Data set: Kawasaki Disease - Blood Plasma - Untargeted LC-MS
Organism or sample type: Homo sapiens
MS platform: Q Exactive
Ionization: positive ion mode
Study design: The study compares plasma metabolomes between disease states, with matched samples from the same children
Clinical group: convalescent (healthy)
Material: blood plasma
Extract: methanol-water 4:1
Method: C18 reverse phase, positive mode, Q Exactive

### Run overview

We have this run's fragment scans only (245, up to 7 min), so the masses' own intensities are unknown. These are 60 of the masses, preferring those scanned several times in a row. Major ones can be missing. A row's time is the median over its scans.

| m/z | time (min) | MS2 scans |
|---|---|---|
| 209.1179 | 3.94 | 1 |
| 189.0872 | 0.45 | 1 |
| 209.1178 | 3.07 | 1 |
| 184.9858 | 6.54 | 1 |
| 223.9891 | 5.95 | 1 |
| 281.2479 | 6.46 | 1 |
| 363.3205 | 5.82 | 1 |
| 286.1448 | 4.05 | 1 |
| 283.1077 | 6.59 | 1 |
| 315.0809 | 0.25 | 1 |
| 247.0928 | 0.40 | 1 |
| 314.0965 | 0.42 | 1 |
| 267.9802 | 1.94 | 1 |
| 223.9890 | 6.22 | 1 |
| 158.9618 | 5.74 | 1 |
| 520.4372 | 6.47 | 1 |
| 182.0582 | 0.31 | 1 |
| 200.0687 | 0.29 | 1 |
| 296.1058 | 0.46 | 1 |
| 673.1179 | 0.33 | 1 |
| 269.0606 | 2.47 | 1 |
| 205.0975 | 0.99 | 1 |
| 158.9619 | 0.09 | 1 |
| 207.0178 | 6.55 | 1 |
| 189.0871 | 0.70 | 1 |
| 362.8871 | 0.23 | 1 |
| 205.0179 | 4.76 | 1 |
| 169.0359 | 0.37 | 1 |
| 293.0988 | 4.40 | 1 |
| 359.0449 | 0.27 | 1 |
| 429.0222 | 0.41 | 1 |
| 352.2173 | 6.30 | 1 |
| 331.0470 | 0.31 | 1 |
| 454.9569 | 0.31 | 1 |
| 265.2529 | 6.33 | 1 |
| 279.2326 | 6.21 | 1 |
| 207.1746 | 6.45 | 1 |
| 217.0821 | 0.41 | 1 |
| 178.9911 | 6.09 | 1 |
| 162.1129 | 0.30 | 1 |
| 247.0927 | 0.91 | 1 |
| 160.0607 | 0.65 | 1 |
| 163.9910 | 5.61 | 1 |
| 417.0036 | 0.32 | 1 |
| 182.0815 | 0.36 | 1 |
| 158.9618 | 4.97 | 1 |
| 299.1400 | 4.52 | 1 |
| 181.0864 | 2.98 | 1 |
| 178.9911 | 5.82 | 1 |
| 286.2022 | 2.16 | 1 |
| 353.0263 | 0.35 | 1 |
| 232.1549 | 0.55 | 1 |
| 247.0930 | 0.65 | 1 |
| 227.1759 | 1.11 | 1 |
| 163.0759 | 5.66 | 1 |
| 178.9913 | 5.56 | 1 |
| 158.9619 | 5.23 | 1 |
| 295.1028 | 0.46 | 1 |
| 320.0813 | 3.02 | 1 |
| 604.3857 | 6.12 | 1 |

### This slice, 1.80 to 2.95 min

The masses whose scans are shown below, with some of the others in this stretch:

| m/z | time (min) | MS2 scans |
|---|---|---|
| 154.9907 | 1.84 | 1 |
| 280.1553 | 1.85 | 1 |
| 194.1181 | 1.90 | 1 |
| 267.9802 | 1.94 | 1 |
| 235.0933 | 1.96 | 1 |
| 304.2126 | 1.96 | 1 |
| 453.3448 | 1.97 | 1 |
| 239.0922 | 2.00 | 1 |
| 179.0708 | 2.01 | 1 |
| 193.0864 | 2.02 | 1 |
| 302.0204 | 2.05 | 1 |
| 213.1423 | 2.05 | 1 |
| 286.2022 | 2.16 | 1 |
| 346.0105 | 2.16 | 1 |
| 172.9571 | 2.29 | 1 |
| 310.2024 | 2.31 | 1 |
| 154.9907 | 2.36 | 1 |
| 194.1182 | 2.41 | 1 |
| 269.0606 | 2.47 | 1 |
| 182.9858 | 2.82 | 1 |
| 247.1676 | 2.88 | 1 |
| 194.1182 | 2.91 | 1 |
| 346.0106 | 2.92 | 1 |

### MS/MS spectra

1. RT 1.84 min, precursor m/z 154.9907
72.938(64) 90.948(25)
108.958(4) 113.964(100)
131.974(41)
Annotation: Reads as inorganic or metal-containing ion. (p = 0.80)

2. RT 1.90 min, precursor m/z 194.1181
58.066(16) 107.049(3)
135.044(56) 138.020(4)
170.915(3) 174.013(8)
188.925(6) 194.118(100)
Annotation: Likely formula C11H16NO2 ([M]+, ion C11H16NO2+). (p = 0.78).
Peaks: 194.118 = C11H16NO2+ (precursor); 135.044 = C8H7O2+; 107.049 = C7H7O+; 58.066 = C3H8N+
Structure candidates for C11H16NO2 [M]+, most likely first: (4-carboxyphenyl)methyl-trimethylazanium, C[N+](C)(C)Cc1ccc(C(=O)O)cc1, p=48%; (3-carboxyphenyl)methyl-trimethylazanium, C[N+](C)(C)Cc1cccc(C(=O)O)c1, p=3%; not listed, p=49%

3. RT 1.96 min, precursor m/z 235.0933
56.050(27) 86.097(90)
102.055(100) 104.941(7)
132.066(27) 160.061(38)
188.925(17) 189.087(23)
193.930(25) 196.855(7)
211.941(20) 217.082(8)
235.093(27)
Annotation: [M+H]+ of C8H14N2O6; best candidate, uncertain: Ethylenediaminetriacetic acid, O=C(O)CNCCN(CC(=O)O)CC(=O)O. (p = 0.65). Likely class: Carboxylic acids and derivatives.
Peaks: 235.093 = C8H15N2O6+ (precursor); 217.082 = C8H13N2O5+; 189.087 = C7H13N2O4+; 160.061 = C6H10NO4+; 132.066 = C5H10NO3+; 102.055 = C4H8NO2+; 86.097 = C5H12N+; 56.050 = C3H6N+
Structure candidates for C8H14N2O6 [M+H]+, most likely first: Ethylenediaminetriacetic acid, O=C(O)CNCCN(CC(=O)O)CC(=O)O, p=65%; not listed, p=35%

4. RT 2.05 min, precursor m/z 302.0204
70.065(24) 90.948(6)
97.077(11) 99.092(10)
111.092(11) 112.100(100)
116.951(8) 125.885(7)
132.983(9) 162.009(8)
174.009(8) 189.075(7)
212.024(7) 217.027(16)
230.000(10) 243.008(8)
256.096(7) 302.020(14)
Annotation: Low-mass fragments fit 99.092 C5H11N2+, 97.077 C5H9N2+, 70.065 C4H8N+.

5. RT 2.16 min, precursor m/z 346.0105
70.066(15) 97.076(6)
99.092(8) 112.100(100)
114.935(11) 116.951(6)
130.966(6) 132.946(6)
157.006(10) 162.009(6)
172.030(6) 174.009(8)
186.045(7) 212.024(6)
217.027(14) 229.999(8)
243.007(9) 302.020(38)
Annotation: Neutral losses: CO2 to 302.020. Low-mass fragments fit 99.092 C5H11N2+, 97.076 C5H9N2+, 70.066 C4H8N+.

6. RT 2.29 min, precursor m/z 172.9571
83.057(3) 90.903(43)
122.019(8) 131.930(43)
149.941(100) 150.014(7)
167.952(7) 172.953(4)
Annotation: Reads as inorganic or metal-containing ion. (p = 0.80)

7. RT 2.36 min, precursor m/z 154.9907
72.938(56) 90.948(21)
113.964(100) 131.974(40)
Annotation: Reads as inorganic or metal-containing ion. (p = 0.80)

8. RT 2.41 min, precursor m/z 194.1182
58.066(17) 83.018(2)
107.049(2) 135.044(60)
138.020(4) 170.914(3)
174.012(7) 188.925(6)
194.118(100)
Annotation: Likely formula C11H16NO2 ([M]+, ion C11H16NO2+). (p = 0.78).
Peaks: 194.118 = C11H16NO2+ (precursor); 135.044 = C8H7O2+; 107.049 = C7H7O+; 58.066 = C3H8N+
Structure candidates for C11H16NO2 [M]+, most likely first: (4-carboxyphenyl)methyl-trimethylazanium, C[N+](C)(C)Cc1ccc(C(=O)O)cc1, p=48%; (3-carboxyphenyl)methyl-trimethylazanium, C[N+](C)(C)Cc1cccc(C(=O)O)c1, p=3%; not listed, p=49%

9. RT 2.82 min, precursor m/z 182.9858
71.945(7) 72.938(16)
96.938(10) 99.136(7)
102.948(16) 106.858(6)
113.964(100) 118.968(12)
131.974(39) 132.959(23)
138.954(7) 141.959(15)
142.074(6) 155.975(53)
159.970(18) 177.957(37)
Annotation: Reads as inorganic or metal-containing ion. (p = 0.80)

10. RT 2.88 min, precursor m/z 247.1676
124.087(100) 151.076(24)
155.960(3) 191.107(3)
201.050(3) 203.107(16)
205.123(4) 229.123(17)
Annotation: Ion formula C12H19N6+; adduct and structure open. A better scan would help confirm this. (p = 0.90).
Peaks: 124.087 = C6H10N3+

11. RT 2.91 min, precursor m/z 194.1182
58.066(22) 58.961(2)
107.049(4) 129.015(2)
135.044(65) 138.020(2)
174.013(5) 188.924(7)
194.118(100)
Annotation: Likely formula C11H16NO2 ([M]+, ion C11H16NO2+). (p = 0.78).
Peaks: 194.118 = C11H16NO2+ (precursor); 135.044 = C8H7O2+; 107.049 = C7H7O+; 58.066 = C3H8N+
Structure candidates for C11H16NO2 [M]+, most likely first: (4-carboxyphenyl)methyl-trimethylazanium, C[N+](C)(C)Cc1ccc(C(=O)O)cc1, p=48%; (3-carboxyphenyl)methyl-trimethylazanium, C[N+](C)(C)Cc1cccc(C(=O)O)c1, p=3%; not listed, p=49%

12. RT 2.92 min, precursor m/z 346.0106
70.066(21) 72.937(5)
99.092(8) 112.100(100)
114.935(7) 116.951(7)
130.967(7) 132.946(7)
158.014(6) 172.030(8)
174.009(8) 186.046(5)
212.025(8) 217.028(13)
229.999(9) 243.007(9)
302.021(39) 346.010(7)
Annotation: Neutral losses: CO2 to 302.021. Low-mass fragments fit 99.092 C5H11N2+, 70.066 C4H8N+.

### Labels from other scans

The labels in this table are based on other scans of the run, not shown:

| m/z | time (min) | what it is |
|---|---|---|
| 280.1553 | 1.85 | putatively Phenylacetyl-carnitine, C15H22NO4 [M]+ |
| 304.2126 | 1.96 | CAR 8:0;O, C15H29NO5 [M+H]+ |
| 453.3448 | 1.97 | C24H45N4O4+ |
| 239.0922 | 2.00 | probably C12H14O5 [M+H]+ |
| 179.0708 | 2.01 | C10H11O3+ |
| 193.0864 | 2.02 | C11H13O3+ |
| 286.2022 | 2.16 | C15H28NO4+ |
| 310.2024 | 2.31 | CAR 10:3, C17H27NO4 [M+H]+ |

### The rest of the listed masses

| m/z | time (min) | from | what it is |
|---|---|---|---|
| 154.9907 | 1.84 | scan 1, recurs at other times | probably an inorganic or metal-containing ion (perhaps background, or a peak's tail) |
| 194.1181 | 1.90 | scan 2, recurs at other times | probably C11H16NO2 [M]+ (perhaps background, or a peak's tail) |
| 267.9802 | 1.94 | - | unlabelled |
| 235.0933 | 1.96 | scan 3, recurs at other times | tentatively Ethylenediaminetriacetic acid, C8H14N2O6 [M+H]+ (perhaps background, or a peak's tail) |
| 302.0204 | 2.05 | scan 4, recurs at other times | unlabelled (perhaps background, or a peak's tail) |
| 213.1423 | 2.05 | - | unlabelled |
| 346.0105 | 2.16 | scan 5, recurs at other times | unlabelled (perhaps background, or a peak's tail) |
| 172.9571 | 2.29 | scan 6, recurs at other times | probably an inorganic or metal-containing ion (perhaps background, or a peak's tail) |
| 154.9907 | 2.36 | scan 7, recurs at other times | probably an inorganic or metal-containing ion (perhaps background, or a peak's tail) |
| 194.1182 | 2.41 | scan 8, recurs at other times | probably C11H16NO2 [M]+ (perhaps background, or a peak's tail) |
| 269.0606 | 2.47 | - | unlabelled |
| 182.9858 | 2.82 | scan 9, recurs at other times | probably an inorganic or metal-containing ion (perhaps background, or a peak's tail) |
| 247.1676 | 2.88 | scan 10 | probably C12H19N6+ |
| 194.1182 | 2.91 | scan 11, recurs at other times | probably C11H16NO2 [M]+ (perhaps background, or a peak's tail) |
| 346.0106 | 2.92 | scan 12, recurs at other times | unlabelled (perhaps background, or a peak's tail) |